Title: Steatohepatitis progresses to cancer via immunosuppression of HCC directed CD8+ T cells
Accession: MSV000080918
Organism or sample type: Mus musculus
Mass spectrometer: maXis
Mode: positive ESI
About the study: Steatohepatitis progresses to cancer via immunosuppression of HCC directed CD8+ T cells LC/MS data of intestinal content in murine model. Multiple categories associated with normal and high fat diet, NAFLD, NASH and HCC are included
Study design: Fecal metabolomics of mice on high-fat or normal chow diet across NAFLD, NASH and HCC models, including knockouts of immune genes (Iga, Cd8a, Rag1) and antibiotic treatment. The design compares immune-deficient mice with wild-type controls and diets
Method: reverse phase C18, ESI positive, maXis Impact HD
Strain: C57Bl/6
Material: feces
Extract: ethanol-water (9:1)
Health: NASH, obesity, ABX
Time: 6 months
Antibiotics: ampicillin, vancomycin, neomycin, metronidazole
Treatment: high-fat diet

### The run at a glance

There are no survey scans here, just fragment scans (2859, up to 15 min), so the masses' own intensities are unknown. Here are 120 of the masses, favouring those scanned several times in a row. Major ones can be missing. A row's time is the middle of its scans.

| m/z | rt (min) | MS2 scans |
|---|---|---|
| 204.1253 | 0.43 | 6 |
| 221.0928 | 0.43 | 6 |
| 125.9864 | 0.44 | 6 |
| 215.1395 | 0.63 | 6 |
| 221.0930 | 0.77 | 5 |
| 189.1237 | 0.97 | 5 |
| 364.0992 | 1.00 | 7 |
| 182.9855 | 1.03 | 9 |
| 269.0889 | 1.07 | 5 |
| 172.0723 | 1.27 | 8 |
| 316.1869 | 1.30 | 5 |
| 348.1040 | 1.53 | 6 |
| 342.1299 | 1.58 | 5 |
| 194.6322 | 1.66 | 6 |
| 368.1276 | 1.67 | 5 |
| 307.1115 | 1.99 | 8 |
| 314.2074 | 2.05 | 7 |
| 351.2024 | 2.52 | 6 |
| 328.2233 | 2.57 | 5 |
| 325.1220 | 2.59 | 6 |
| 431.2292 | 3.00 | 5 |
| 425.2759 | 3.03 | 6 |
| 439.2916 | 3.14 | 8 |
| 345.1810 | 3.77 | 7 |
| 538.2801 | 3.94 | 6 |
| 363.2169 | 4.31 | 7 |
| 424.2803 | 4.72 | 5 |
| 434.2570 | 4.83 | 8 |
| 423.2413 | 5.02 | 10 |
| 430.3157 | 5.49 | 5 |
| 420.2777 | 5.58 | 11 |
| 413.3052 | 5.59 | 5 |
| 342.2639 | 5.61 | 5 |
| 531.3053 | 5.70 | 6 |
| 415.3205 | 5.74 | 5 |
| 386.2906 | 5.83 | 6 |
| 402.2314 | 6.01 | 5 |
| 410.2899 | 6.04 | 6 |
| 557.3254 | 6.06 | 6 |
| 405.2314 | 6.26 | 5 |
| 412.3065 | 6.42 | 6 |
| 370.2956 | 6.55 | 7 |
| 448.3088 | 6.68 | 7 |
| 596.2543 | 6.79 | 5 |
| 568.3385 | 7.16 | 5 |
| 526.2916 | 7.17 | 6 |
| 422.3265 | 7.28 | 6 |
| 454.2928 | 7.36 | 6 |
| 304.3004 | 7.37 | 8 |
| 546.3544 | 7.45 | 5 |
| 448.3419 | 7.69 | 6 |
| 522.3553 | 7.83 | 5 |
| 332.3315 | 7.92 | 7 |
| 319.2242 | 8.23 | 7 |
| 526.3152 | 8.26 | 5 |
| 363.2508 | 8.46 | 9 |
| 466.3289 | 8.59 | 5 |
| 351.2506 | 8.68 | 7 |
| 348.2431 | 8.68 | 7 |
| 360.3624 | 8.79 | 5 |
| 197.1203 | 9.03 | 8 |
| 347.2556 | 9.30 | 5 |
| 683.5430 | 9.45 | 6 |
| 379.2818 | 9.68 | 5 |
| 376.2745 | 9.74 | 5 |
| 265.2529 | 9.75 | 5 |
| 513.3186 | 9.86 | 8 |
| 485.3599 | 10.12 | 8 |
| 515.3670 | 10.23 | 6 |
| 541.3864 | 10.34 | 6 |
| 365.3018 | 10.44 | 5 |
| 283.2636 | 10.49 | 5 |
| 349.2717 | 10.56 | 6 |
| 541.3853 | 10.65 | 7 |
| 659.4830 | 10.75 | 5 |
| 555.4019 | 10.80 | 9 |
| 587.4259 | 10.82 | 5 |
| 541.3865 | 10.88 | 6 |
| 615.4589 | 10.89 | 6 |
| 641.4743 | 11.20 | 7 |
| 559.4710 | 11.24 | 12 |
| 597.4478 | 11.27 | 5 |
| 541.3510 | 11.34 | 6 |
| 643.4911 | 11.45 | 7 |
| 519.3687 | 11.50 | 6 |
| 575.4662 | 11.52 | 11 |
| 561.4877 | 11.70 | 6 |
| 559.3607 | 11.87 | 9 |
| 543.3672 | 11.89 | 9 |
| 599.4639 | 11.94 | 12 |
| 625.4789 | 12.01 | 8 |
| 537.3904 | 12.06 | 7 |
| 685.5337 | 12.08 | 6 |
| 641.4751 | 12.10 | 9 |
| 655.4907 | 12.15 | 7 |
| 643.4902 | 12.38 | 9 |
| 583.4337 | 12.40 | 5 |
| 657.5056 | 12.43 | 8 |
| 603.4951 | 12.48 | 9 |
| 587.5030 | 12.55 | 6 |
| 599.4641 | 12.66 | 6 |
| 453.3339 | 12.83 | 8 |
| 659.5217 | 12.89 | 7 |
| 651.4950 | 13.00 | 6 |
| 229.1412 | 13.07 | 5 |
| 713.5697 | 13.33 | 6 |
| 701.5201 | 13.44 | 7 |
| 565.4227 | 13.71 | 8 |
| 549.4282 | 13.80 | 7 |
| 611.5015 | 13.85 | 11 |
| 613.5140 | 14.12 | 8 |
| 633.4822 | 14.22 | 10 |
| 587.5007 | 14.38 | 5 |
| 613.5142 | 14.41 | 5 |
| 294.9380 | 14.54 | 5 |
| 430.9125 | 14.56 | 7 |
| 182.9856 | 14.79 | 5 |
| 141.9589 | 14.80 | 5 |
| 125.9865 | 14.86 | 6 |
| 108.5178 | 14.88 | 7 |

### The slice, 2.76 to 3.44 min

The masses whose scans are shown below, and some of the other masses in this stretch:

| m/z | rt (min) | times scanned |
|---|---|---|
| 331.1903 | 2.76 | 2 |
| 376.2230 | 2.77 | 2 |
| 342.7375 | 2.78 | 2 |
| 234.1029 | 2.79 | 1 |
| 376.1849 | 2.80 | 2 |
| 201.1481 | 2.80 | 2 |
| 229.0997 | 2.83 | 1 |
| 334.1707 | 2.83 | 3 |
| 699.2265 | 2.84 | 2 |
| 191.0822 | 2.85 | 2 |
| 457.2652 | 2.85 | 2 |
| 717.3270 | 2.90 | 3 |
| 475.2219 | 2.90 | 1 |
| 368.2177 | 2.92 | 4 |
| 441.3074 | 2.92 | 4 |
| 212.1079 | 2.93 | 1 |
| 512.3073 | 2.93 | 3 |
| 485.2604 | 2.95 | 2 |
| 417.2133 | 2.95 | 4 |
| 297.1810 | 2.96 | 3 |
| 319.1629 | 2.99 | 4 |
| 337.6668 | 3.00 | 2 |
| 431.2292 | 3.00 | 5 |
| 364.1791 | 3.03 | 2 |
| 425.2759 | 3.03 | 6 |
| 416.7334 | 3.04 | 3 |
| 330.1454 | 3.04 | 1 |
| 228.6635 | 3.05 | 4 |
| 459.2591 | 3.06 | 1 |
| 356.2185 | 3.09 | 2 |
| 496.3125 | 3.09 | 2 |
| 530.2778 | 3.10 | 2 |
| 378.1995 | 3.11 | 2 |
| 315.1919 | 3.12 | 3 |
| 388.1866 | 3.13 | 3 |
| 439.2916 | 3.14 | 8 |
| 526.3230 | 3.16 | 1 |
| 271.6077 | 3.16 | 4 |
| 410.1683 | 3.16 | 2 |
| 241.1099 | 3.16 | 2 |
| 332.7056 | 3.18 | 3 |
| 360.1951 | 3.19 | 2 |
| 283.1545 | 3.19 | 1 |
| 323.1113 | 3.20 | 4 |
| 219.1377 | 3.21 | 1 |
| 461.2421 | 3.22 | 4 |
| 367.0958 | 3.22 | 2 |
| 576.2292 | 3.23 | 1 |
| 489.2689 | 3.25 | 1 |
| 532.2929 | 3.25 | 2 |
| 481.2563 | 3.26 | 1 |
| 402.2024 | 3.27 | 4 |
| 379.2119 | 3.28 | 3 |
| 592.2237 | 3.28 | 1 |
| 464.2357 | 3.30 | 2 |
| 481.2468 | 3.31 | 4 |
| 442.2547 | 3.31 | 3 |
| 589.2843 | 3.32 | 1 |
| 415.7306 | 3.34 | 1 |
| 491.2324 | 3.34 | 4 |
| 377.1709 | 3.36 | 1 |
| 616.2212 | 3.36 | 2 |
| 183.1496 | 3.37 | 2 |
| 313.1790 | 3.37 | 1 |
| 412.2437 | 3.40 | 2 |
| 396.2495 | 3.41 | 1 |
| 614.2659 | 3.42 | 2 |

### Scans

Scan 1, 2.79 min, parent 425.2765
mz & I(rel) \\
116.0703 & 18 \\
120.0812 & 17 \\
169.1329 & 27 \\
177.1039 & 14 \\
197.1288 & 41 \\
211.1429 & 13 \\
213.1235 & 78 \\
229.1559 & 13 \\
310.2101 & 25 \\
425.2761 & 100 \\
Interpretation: C21H37N4O5+; most likely C21H36N4O5 as [M+H]+. No structure assigned. Estimated probability 0.82.
Peaks:
425.2761 C21H37N4O5+ (precursor)
213.1235 C10H17N2O3+
197.1288 C10H17N2O2+
169.1329 C9H17N2O+
120.0812 C8H10N+
116.0703 C5H10NO2+

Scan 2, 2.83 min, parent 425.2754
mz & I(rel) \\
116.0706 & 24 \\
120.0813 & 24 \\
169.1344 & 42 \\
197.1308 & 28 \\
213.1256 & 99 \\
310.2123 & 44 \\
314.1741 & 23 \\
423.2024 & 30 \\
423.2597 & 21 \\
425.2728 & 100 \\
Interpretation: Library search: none. No confident formula. By mass alone: 120.0813 C8H10N+, 116.0706 C5H10NO2+. Often a marker: 120.0813 (phenylalanine immonium); isomers are possible.

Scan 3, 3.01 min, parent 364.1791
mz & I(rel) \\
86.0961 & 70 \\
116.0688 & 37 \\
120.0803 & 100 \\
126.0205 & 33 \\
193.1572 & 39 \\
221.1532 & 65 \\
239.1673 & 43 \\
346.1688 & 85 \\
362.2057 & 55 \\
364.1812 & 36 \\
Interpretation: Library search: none. No confident formula. Precursor loses H2O to 346.1688. By mass alone: 120.0803 C8H10N+, 86.0961 C5H12N+. Often a marker: 120.0803 (phenylalanine immonium), 86.0961 (leucine or isoleucine immonium); isomers are possible.

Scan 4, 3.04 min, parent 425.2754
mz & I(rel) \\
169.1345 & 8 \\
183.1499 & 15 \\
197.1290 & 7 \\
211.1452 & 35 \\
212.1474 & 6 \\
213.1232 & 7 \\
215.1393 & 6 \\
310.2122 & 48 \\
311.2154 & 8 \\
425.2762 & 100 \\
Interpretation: C21H37N4O5+; most likely C21H36N4O5 as [M+H]+. No structure assigned. Estimated probability 0.97.
Peaks:
425.2762 C21H37N4O5+ (precursor)
310.2122 C16H28N3O3+
215.1393 C10H19N2O3+
213.1232 C10H17N2O3+
211.1452 C11H19N2O2+
197.1290 C10H17N2O2+
183.1499 C10H19N2O+
169.1345 C9H17N2O+
Possible structures for C21H36N4O5 [M+H]+ (probability):
CC(C)CC(N)C(=O)N1CCCC1C(=O)NC(C(=O)N1CCCC1C(=O)O)C(C)C (in silico) (0.07)
CCC(C)C(N)C(=O)N1CCCC1C(=O)NC(C(=O)N1CCCC1C(=O)O)C(C)C (in silico) (0.05)
not listed (0.88)

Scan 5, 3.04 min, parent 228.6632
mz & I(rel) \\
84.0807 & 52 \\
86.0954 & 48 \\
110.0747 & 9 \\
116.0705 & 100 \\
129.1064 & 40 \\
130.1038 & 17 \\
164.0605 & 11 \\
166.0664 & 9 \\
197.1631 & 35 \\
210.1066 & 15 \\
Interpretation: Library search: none. No confident formula.

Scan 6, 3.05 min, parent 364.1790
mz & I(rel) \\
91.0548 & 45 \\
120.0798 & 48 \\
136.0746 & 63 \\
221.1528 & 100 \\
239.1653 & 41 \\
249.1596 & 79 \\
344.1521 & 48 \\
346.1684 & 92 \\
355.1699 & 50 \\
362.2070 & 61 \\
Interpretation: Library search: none. No confident formula. Precursor loses H2O to 346.1684. By mass alone: 91.0548 C7H7+. Often a marker: 91.0548 (benzyl or tropylium); isomers are possible.

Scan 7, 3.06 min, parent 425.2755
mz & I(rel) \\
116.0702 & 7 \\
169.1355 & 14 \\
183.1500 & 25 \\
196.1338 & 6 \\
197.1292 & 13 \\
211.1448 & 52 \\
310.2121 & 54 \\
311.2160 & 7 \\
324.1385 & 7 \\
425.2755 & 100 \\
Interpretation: C21H37N4O5+; most likely C21H36N4O5 as [M+H]+. No structure assigned. Estimated probability 0.98.
Peaks:
425.2755 C21H37N4O5+ (precursor)
310.2121 C16H28N3O3+
211.1448 C11H19N2O2+
197.1292 C10H17N2O2+
196.1338 C11H18NO2+
183.1500 C10H19N2O+
116.0702 C5H10NO2+
Possible structures for C21H36N4O5 [M+H]+ (probability):
CC(C)CC(N)C(=O)N1CCCC1C(=O)NC(C(=O)N1CCCC1C(=O)O)C(C)C (in silico) (0.07)
CCC(C)C(N)C(=O)N1CCCC1C(=O)NC(C(=O)N1CCCC1C(=O)O)C(C)C (in silico) (0.05)
not listed (0.88)

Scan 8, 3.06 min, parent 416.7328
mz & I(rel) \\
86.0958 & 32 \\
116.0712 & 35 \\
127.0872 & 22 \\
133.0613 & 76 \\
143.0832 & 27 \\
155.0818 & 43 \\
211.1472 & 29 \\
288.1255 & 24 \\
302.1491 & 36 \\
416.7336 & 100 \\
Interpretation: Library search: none. No confident formula. By mass alone: 155.0818 C7H11N2O2+, 127.0872 C6H11N2O+, 116.0712 C5H10NO2+.

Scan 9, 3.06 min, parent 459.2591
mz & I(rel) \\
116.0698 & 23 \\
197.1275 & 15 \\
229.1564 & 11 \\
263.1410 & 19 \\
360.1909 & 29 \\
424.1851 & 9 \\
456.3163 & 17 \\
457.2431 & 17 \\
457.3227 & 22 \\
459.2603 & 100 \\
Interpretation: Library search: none. No confident formula.

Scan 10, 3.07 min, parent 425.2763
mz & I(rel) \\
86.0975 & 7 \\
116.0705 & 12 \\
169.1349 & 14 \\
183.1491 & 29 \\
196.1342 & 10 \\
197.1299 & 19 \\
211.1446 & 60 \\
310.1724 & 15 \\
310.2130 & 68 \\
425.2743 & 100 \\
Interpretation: C21H37N4O5+; most likely C21H36N4O5 as [M+H]+. No structure assigned. Estimated probability 0.97.
Peaks:
425.2743 C21H37N4O5+ (precursor)
310.2130 C16H28N3O3+
211.1446 C11H19N2O2+
196.1342 C11H18NO2+
183.1491 C10H19N2O+
116.0705 C5H10NO2+
Possible structures for C21H36N4O5 [M+H]+ (probability):
CC(C)CC(N)C(=O)N1CCCC1C(=O)NC(C(=O)N1CCCC1C(=O)O)C(C)C (in silico) (0.07)
CCC(C)C(N)C(=O)N1CCCC1C(=O)NC(C(=O)N1CCCC1C(=O)O)C(C)C (in silico) (0.05)
not listed (0.88)

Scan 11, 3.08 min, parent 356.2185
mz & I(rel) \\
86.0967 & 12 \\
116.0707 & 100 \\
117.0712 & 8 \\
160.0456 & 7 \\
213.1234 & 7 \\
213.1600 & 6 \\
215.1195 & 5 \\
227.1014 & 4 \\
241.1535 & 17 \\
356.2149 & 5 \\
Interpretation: C17H30N3O5+; most likely C17H29N3O5 as [M+H]+. No structure assigned. Estimated probability 0.96.
Peaks:
356.2149 C17H30N3O5+ (precursor)
213.1600 C11H21N2O2+
213.1234 C10H17N2O3+
116.0707 C5H10NO2+
86.0967 C5H12N+

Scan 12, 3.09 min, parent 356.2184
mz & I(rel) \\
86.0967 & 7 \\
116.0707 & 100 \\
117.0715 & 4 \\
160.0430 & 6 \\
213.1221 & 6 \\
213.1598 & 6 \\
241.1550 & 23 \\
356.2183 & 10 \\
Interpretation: C17H30N3O5+; most likely C17H29N3O5 as [M+H]+. No structure assigned. Estimated probability 0.96. Class: Carboxylic acids and derivatives.
Peaks:
356.2183 C17H30N3O5+ (precursor)
241.1550 C12H21N2O3+
213.1598 C11H21N2O2+
116.0707 C5H10NO2+
86.0967 C5H12N+

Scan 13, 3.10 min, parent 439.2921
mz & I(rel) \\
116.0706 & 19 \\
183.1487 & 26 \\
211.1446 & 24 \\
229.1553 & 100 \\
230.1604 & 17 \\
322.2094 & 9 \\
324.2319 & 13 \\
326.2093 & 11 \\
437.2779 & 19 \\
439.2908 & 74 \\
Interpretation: C22H39N4O5+; most likely C22H38N4O5 as [M+H]+. No structure assigned. Estimated probability 0.94. Class: Polypeptides.
Peaks:
439.2908 C22H39N4O5+ (precursor)
324.2319 C20H28N4+•
229.1553 C11H21N2O3+
211.1446 C11H19N2O2+
183.1487 C10H19N2O+
116.0706 C5H10NO2+
Possible structures for C22H38N4O5 [M+H]+ (probability):
CCC(C)C(N)C(=O)N1CCCC1C(=O)NC(CC(C)C)C(=O)N1CCCC1C(=O)O (in silico) (0.07)
CC(C)CC(N)C(=O)N1CCCC1C(=O)NC(CC(C)C)C(=O)N1CCCC1C(=O)O (in silico) (0.06)
CCC(C)C(NC(=O)C1CCCN1C(=O)C(N)CC(C)C)C(=O)N1CCCC1C(=O)O (in silico) (0.04)
not listed (0.83)

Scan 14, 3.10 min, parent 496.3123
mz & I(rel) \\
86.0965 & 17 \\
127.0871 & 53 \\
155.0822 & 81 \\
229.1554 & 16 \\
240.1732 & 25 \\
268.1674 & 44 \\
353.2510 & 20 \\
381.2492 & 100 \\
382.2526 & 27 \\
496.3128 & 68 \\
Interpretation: Tentative composition C24H42N5O6+. Estimated probability 0.64.
Peaks:
496.3128 C24H42N5O6+ (precursor)
381.2492 C19H33N4O4+
229.1554 C11H21N2O3+
155.0822 C7H11N2O2+
127.0871 C6H11N2O+
86.0965 C5H12N+

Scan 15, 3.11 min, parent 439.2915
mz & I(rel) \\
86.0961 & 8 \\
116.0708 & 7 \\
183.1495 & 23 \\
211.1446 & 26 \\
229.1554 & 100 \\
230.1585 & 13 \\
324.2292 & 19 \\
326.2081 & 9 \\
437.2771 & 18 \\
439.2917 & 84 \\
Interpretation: C22H39N4O5+; most likely C22H38N4O5 as [M+H]+. No structure assigned. Estimated probability 0.95.
Peaks:
439.2917 C22H39N4O5+ (precursor)
326.2081 C16H28N3O4+
324.2292 C17H30N3O3+
229.1554 C11H21N2O3+
211.1446 C11H19N2O2+
183.1495 C10H19N2O+
116.0708 C5H10NO2+
86.0961 C5H12N+
Possible structures for C22H38N4O5 [M+H]+ (probability):
CCC(C)C(N)C(=O)N1CCCC1C(=O)NC(CC(C)C)C(=O)N1CCCC1C(=O)O (in silico) (0.07)
CC(C)CC(N)C(=O)N1CCCC1C(=O)NC(CC(C)C)C(=O)N1CCCC1C(=O)O (in silico) (0.06)
CCC(C)C(NC(=O)C1CCCN1C(=O)C(N)CC(C)C)C(=O)N1CCCC1C(=O)O (in silico) (0.04)
not listed (0.83)

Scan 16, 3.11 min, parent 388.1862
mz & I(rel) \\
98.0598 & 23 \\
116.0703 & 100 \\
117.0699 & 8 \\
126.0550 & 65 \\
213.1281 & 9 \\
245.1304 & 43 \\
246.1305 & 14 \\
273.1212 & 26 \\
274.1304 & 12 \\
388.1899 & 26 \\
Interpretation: C20H26N3O5+; most likely C20H25N3O5 as [M+H]+. No structure assigned. Estimated probability 0.94. Class: Carboxylic acids and derivatives.
Peaks:
388.1899 C20H26N3O5+ (precursor)
274.1304 C15H18N2O3+•
213.1281 C15H17O+
126.0550 C6H8NO2+
117.0699 C9H9+
116.0703 C5H10NO2+
98.0598 C5H8NO+
Possible structures for C20H25N3O5 [M+H]+ (probability):
O=CN1CCCC1C(=O)NC(Cc1ccccc1)C(=O)N1CCCC1C(=O)O (in silico) (0.20)
not listed (0.80)

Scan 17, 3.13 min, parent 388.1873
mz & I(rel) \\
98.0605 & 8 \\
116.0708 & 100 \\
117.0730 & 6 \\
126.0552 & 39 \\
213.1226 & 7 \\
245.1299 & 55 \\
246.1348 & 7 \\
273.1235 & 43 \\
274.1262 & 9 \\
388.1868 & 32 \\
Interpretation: C20H26N3O5+; most likely C20H25N3O5 as [M+H]+. No structure assigned. Estimated probability 0.96.
Peaks:
388.1868 C20H26N3O5+ (precursor)
273.1235 C15H17N2O3+
213.1226 C10H17N2O3+
126.0552 C6H8NO2+
116.0708 C5H10NO2+
98.0605 C5H8NO+
Possible structures for C20H25N3O5 [M+H]+ (probability):
O=CN1CCCC1C(=O)NC(Cc1ccccc1)C(=O)N1CCCC1C(=O)O (in silico) (0.20)
not listed (0.80)

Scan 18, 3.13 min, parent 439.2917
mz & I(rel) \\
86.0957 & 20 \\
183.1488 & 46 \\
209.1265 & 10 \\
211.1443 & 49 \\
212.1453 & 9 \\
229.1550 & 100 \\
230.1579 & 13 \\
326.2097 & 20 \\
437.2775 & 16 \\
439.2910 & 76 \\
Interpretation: C22H39N4O5+; most likely C22H38N4O5 as [M+H]+. No structure assigned. Estimated probability 0.95. Class: Polypeptides.
Peaks:
439.2910 C22H39N4O5+ (precursor)
229.1550 C11H21N2O3+
211.1443 C11H19N2O2+
183.1488 C10H19N2O+
86.0957 C5H12N+
Possible structures for C22H38N4O5 [M+H]+ (probability):
CCC(C)C(N)C(=O)N1CCCC1C(=O)NC(CC(C)C)C(=O)N1CCCC1C(=O)O (in silico) (0.07)
CC(C)CC(N)C(=O)N1CCCC1C(=O)NC(CC(C)C)C(=O)N1CCCC1C(=O)O (in silico) (0.06)
CCC(C)C(NC(=O)C1CCCN1C(=O)C(N)CC(C)C)C(=O)N1CCCC1C(=O)O (in silico) (0.04)
not listed (0.83)

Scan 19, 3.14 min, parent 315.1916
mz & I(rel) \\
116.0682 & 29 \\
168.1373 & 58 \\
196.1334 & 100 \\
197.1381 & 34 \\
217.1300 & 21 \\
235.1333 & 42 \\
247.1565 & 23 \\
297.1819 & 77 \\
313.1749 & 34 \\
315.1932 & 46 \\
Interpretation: Tentative composition C15H27N2O5+.

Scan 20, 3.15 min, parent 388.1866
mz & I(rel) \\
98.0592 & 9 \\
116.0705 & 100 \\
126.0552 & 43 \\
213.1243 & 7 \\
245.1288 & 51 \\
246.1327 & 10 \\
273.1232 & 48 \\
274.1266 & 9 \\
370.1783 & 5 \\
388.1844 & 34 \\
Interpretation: C20H26N3O5+; most likely C20H25N3O5 as [M+H]+. No structure assigned. Estimated probability 0.97. Class: Carboxylic acids and derivatives.
Peaks:
388.1844 C20H26N3O5+ (precursor)
273.1232 C15H17N2O3+
245.1288 C14H17N2O2+
213.1243 C10H17N2O3+
126.0552 C6H8NO2+
116.0705 C5H10NO2+
98.0592 C5H8NO+
Possible structures for C20H25N3O5 [M+H]+ (probability):
O=CN1CCCC1C(=O)NC(Cc1ccccc1)C(=O)N1CCCC1C(=O)O (in silico) (0.20)
not listed (0.80)

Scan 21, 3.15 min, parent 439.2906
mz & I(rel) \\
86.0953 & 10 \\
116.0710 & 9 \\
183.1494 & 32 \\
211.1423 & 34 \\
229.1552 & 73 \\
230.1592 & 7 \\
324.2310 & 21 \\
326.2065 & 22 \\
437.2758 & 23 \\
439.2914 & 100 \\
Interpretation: C22H39N4O5+; most likely C22H38N4O5 as [M+H]+. No structure assigned. Estimated probability 0.94. Class: Polypeptides.
Peaks:
439.2914 C22H39N4O5+ (precursor)
326.2065 C16H28N3O4+
324.2310 C20H28N4+•
229.1552 C11H21N2O3+
183.1494 C10H19N2O+
116.0710 C5H10NO2+
Possible structures for C22H38N4O5 [M+H]+ (probability):
CCC(C)C(N)C(=O)N1CCCC1C(=O)NC(CC(C)C)C(=O)N1CCCC1C(=O)O (in silico) (0.07)
CC(C)CC(N)C(=O)N1CCCC1C(=O)NC(CC(C)C)C(=O)N1CCCC1C(=O)O (in silico) (0.06)
CCC(C)C(NC(=O)C1CCCN1C(=O)C(N)CC(C)C)C(=O)N1CCCC1C(=O)O (in silico) (0.04)
not listed (0.83)

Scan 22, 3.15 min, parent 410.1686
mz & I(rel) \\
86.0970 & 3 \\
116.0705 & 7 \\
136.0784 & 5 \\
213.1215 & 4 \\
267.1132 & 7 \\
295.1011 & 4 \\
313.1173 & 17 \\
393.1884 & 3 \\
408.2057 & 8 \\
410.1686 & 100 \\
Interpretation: Comes out with scan 16, and together they fit one molecule, C20H25N3O5, as [M+H]+ there and [M+Na]+ here. So this ion is probably C20H25N3NaO5+.
Peaks:
410.1686 C20H25N3NaO5+ (precursor)
313.1173 C17H17N2O4+ loss of C3H8NNaO
267.1132 C16H15N2O2+
213.1215 C8H18N2NaO3+
116.0705 C5H10NO2+
86.0970 C5H12N+

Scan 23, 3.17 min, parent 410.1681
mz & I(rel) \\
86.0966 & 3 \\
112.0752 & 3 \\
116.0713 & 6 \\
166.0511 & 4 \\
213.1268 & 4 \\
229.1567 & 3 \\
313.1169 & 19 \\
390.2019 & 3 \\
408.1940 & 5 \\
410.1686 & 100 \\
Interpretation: Comes out with scan 16, and together they fit one molecule, C20H25N3O5, as [M+H]+ there and [M+Na]+ here. So this ion is probably C20H25N3NaO5+.
Peaks:
410.1686 C20H25N3NaO5+ (precursor)
313.1169 C15H18N2NaO4+ loss of C5H7NO
229.1567 C14H22NaO+
213.1268 C15H17O+
166.0511 C9H7N2Na+•
116.0713 C5H10NO2+
112.0752 C6H10NO+
86.0966 C5H12N+

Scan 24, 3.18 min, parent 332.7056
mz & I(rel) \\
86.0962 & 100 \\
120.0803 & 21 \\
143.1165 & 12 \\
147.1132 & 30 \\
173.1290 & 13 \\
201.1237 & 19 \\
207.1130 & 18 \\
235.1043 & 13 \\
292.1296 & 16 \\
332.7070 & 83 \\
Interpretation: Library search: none. No confident formula. By mass alone: 120.0803 C8H10N+, 86.0962 C5H12N+. Often a marker: 120.0803 (phenylalanine immonium), 86.0962 (leucine or isoleucine immonium); isomers are possible.

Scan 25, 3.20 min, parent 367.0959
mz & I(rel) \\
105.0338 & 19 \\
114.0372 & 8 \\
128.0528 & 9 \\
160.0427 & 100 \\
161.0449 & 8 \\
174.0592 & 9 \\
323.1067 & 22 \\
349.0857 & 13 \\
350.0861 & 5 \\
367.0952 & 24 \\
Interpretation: C16H19N2O6S+; most likely C16H18N2O6S as [M+H]+. No structure assigned. Estimated probability 0.97.
Peaks:
367.0952 C16H19N2O6S+ (precursor)
349.0857 C16H17N2O5S+ loss of H2O
323.1067 C15H19N2O4S+ loss of CO2
174.0592 C7H12NO2S+
160.0427 C6H10NO2S+
128.0528 C6H10NS+
114.0372 C5H8NS+
105.0338 C7H5O+
Possible structures for C16H18N2O6S [M+H]+ (probability):
CC1(C)SC(C(NC(=O)C(=O)c2ccccc2)C(=O)O)NC1C(=O)O (in silico) (0.15)
CC1(C)SC(C(=O)C(NC(=O)c2ccccc2)C(=O)O)NC1C(=O)O (in silico) (0.06)
not listed (0.79)

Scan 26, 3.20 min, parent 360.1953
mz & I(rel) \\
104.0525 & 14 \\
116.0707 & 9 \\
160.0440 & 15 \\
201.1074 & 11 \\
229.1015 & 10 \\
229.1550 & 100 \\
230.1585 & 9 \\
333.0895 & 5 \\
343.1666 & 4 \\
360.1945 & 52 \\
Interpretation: C16H30N3O4S+; most likely C16H29N3O4S as [M+H]+. No structure assigned. Estimated probability 0.95.
Peaks:
360.1945 C16H30N3O4S+ (precursor)
229.1550 C11H21N2O3+
229.1015 C10H17N2O2S+
116.0707 C5H10NO2+
104.0525 C4H10NS+
Possible structures for C16H29N3O4S [M+H]+ (probability):
Met-Pro-Ile, CCC(C)C(NC(=O)C1CCCN1C(=O)C(N)CCSC)C(=O)O (0.10)
not listed (0.90)

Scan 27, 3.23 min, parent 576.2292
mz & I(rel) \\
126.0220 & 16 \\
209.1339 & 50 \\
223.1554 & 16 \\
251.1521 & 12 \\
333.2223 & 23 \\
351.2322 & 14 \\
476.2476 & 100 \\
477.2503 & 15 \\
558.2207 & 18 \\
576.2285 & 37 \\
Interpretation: Formula C26H32F2N7O4P ([M+H]+), rings plus double bonds: 14. No structure assigned.
Peaks:
576.2285 C26H33F2N7O4P+ (precursor)
558.2207 C26H31F2N7O3P+ loss of H2O
223.1554 C11H19N4O+

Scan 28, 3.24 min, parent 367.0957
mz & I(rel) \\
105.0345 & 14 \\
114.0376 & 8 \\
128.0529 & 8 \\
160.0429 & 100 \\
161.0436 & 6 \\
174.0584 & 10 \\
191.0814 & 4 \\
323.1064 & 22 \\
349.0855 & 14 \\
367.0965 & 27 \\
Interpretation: C16H19N2O6S+; most likely C16H18N2O6S as [M+H]+. No structure assigned. Estimated probability 0.96.
Peaks:
367.0965 C16H19N2O6S+ (precursor)
349.0855 C16H17N2O5S+ loss of H2O
323.1064 C15H19N2O4S+ loss of CO2
191.0814 C10H11N2O2+
174.0584 C7H12NO2S+
160.0429 C6H10NO2S+
128.0529 C6H10NS+
114.0376 C5H8NS+
105.0345 C7H5O+
Possible structures for C16H18N2O6S [M+H]+ (probability):
CC1(C)SC(C(NC(=O)C(=O)c2ccccc2)C(=O)O)NC1C(=O)O (in silico) (0.15)
CC1(C)SC(C(=O)C(NC(=O)c2ccccc2)C(=O)O)NC1C(=O)O (in silico) (0.05)
not listed (0.80)

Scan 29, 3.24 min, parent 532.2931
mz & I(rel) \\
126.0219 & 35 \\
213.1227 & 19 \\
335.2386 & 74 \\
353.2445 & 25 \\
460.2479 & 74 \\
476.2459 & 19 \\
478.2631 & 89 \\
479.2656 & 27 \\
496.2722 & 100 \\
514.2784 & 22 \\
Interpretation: C26H46NO8S+; most likely C26H45NO8S as [M+H]+. No structure assigned. Estimated probability 0.95. Class: Steroids and steroid derivatives.
Peaks:
496.2722 C26H42NO6S+ loss of 2 H2O
478.2631 C26H40NO5S+ loss of 3 H2O
460.2479 C23H40O7S+•
126.0219 C2H8NO3S+

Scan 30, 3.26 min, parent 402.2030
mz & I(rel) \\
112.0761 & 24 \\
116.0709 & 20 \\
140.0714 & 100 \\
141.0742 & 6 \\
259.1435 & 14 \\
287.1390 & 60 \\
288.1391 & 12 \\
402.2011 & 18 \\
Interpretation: C21H28N3O5+; most likely C21H27N3O5 as [M+H]+. No structure assigned. Estimated probability 0.98. Class: Polypeptides.
Peaks:
402.2011 C21H28N3O5+ (precursor)
288.1391 C20H18NO+
287.1390 C16H19N2O3+
259.1435 C15H19N2O2+
140.0714 C7H10NO2+
116.0709 C5H10NO2+
112.0761 C6H10NO+
Possible structures for C21H27N3O5 [M+H]+ (probability):
CC(=O)N1CCCC1C(=O)NC(Cc1ccccc1)C(=O)N1CCCC1C(=O)O (in silico) (0.23)
not listed (0.77)

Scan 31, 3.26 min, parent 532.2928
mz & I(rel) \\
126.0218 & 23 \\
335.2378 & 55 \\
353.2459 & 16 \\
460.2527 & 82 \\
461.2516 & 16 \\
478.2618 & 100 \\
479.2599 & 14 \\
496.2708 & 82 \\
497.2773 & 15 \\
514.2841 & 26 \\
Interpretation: C26H46NO8S+; most likely C26H45NO8S as [M+H]+. No structure assigned. Estimated probability 0.97.
Peaks:
514.2841 C26H44NO7S+ loss of H2O
478.2618 C26H40NO5S+ loss of 3 H2O
460.2527 C26H38NO4S+
335.2378 C24H31O+
126.0218 C2H8NO3S+

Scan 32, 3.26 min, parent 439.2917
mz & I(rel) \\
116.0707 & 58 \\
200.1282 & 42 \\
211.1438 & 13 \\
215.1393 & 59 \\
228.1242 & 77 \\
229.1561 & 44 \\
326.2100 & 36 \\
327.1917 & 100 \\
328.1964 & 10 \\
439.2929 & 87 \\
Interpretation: C22H39N4O5+; most likely C22H38N4O5 as [M+H]+. No structure assigned. Estimated probability 0.93. Class: Polypeptides.
Peaks:
439.2929 C22H39N4O5+ (precursor)
327.1917 C16H27N2O5+
215.1393 C10H19N2O3+
211.1438 C11H19N2O2+
200.1282 C10H18NO3+
116.0707 C5H10NO2+

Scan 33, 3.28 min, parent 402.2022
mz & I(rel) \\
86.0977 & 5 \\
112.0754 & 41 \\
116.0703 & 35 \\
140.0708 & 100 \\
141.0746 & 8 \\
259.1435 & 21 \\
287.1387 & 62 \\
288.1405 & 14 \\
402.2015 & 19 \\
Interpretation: C21H28N3O5+; most likely C21H27N3O5 as [M+H]+. No structure assigned. Estimated probability 0.98. Class: Polypeptides.
Peaks:
402.2015 C21H28N3O5+ (precursor)
287.1387 C16H19N2O3+
259.1435 C15H19N2O2+
140.0708 C7H10NO2+
116.0703 C5H10NO2+
112.0754 C6H10NO+
Possible structures for C21H27N3O5 [M+H]+ (probability):
CC(=O)N1CCCC1C(=O)NC(Cc1ccccc1)C(=O)N1CCCC1C(=O)O (in silico) (0.23)
not listed (0.77)

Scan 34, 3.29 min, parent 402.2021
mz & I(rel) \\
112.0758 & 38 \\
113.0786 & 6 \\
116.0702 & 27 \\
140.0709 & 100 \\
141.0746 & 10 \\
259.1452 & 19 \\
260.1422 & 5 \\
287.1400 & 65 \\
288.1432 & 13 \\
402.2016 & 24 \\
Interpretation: C21H28N3O5+; most likely C21H27N3O5 as [M+H]+. No structure assigned. Estimated probability 0.98. Class: Polypeptides.
Peaks:
402.2016 C21H28N3O5+ (precursor)
287.1400 C16H19N2O3+
259.1452 C15H19N2O2+
140.0709 C7H10NO2+
116.0702 C5H10NO2+
112.0758 C6H10NO+
Possible structures for C21H27N3O5 [M+H]+ (probability):
CC(=O)N1CCCC1C(=O)NC(Cc1ccccc1)C(=O)N1CCCC1C(=O)O (in silico) (0.23)
not listed (0.77)

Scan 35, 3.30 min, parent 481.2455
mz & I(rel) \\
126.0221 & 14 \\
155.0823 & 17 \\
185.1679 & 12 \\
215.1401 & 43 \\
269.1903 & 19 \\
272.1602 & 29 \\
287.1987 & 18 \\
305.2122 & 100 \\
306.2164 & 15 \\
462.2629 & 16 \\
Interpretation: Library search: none. No confident formula.

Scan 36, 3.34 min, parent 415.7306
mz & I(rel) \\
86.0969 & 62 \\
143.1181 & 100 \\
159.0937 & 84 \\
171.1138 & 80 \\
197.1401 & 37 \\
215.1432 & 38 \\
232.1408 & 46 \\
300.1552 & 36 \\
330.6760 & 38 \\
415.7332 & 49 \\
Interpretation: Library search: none. No confident formula. By mass alone: 143.1181 C7H15N2O+, 86.0969 C5H12N+. Often a marker: 86.0969 (leucine or isoleucine immonium); isomers are possible.

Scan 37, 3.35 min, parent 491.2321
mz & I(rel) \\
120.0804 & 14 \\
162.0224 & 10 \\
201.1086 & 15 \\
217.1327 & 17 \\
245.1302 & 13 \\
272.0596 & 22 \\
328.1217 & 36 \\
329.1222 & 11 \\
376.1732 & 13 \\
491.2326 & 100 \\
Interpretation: Tentative composition C24H35N4O5S+. Estimated probability 0.63.
Peaks:
491.2326 C24H35N4O5S+ (precursor)
328.1217 C15H22NO5S+
272.0596 C11H14NO5S+
217.1327 C13H17N2O+
162.0224 C5H8NO3S+
120.0804 C8H10N+

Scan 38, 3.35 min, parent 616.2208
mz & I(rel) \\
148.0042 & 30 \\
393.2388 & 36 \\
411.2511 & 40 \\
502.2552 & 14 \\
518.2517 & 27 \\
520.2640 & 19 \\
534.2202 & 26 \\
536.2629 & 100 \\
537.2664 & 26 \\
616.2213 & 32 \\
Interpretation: Tentative composition C26H43NNaO10S2+. Estimated probability 0.52.
Peaks:
616.2213 C26H43NNaO10S2+ (precursor)
534.2202 C24H40NO8S2+ loss of C2H3NaO2
520.2640 C26H41NaO9+•
411.2511 C24H36NaO4+
148.0042 C2H7NNaO3S+

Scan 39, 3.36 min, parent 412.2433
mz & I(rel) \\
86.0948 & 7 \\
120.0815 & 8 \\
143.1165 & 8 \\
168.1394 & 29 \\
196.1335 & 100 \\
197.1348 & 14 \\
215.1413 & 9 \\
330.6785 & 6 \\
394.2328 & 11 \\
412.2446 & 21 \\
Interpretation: Tentative composition C20H34N3O6+. A better scan would help confirm this. Estimated probability 0.76.
Peaks:
412.2446 C20H34N3O6+ (precursor)
394.2328 C20H32N3O5+ loss of H2O
196.1335 C11H18NO2+
120.0815 C8H10N+

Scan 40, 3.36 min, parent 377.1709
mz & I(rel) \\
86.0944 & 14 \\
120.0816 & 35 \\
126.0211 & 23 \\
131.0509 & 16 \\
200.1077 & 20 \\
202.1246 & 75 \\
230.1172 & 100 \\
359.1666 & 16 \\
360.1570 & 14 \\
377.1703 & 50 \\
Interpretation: Tentative composition C19H25N2O6+.

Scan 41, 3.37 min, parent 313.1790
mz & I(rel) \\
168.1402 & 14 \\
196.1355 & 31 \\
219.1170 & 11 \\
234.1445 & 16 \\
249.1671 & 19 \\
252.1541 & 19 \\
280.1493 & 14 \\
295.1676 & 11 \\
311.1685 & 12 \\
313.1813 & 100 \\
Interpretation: Tentative composition C20H25O3+. A better scan would help confirm this. Some main peaks are unassigned, so the spectrum may be mixed.

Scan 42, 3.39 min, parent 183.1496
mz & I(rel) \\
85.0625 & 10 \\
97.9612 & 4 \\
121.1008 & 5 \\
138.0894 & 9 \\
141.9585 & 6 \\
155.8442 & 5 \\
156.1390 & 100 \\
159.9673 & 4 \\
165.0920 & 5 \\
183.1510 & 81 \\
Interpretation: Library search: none. No confident formula. Precursor loses HCN to 156.1390. By mass alone: 121.1008 C9H13+.

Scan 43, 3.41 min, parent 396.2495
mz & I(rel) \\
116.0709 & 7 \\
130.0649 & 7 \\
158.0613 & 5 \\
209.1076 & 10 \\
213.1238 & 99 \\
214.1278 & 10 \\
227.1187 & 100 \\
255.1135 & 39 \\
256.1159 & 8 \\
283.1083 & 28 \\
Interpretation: C20H34N3O5+; most likely C20H33N3O5 as [M+H]+. No structure assigned. Some main peaks are unassigned, so the spectrum may be mixed.

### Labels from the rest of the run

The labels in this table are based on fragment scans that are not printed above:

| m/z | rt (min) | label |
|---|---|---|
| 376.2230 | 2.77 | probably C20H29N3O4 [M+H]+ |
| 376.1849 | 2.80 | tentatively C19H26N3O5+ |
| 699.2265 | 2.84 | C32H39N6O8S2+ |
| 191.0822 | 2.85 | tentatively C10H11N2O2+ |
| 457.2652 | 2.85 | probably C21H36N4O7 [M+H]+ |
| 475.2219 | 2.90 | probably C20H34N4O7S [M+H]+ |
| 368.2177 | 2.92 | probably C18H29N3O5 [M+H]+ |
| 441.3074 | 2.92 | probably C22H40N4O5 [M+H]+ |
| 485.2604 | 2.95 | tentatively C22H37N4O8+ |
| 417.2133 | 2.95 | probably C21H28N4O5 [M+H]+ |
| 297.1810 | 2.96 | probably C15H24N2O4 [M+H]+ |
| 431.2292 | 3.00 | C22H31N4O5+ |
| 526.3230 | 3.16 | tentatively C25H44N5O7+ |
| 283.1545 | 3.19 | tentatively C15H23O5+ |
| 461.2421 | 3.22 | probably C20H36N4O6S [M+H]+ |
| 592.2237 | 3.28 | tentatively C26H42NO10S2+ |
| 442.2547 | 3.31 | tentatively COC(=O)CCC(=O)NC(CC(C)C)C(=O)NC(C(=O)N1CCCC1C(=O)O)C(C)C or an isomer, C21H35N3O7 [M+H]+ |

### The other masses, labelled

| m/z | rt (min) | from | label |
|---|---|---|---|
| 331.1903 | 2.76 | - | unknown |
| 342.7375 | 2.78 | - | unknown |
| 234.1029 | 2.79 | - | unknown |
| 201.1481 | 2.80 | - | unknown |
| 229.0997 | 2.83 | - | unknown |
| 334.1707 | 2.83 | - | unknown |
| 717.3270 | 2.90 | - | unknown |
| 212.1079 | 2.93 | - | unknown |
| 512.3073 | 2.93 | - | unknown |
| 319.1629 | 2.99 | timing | probably [M+Na]+ of the molecule that gives 297.1810 (C15H24N2O4) |
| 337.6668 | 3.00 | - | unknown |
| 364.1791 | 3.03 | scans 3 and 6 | unknown |
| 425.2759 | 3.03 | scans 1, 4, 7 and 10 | probably C21H36N4O5 [M+H]+ |
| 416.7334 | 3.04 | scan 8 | unknown |
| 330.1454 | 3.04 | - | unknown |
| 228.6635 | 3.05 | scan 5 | unknown |
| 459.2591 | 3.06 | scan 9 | unknown |
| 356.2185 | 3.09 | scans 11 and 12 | probably C17H29N3O5 [M+H]+ |
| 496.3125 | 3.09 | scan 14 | tentatively C24H42N5O6+ |
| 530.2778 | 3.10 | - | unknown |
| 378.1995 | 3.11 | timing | probably [M+Na]+ of the molecule that gives 356.2185 (C17H29N3O5) |
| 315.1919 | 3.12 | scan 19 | tentatively C15H27N2O5+ |
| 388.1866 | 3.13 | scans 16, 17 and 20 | probably C20H25N3O5 [M+H]+ |
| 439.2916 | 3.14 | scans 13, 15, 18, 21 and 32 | probably C22H38N4O5 [M+H]+ |
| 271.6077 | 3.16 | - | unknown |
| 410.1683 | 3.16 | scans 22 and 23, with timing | probably [M+Na]+ of the molecule that gives 388.1866 (C20H25N3O5) |
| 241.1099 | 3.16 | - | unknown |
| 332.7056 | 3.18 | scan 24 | unknown |
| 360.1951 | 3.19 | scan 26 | probably C16H29N3O4S [M+H]+ |
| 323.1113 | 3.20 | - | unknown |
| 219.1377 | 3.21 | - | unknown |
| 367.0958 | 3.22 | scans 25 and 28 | probably C16H18N2O6S [M+H]+ |
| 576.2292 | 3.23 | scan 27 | probably C26H32F2N7O4P [M+H]+ |
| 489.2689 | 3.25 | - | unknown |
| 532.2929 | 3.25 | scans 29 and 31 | probably C26H45NO8S [M+H]+ |
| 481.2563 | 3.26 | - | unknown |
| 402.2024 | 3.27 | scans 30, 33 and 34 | probably C21H27N3O5 [M+H]+ |
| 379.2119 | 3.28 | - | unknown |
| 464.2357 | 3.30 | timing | probably [M+Na]+ of the molecule that gives 442.2547 (C21H35N3O7) |
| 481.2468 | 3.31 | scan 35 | unknown |
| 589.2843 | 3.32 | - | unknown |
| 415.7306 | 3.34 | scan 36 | unknown |
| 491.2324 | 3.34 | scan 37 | tentatively C24H35N4O5S+ |
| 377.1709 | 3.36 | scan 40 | tentatively C19H25N2O6+ |
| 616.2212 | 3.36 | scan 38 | tentatively C26H43NNaO10S2+ |
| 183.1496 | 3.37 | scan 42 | unknown |
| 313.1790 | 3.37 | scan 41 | tentatively C20H25O3+ (the spectrum may be mixed) |
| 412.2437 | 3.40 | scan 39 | tentatively C20H34N3O6+ |
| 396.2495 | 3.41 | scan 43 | probably C20H33N3O5 [M+H]+ (the spectrum may be mixed) |
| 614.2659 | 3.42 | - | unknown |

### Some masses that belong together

- At 2.96 min, 2 masses probably come from one molecule, C15H24N2O4: 297.1810 [M+H]+ and 319.1629 [M+Na]+.
- At 3.09 min, 2 masses probably come from one molecule, C17H29N3O5: 356.2185 [M+H]+ and 378.1995 [M+Na]+.
- At 3.13 min, 2 masses probably come from one molecule, C20H25N3O5: 388.1866 [M+H]+ and 410.1683 [M+Na]+.
- At 3.31 min, 2 masses probably come from one molecule, tentatively COC(=O)CCC(=O)NC(CC(C)C)C(=O)NC(C(=O)N1CCCC1C(=O)O)C(C)C or an isomer (C21H35N3O7): 442.2547 [M+H]+ and 464.2357 [M+Na]+.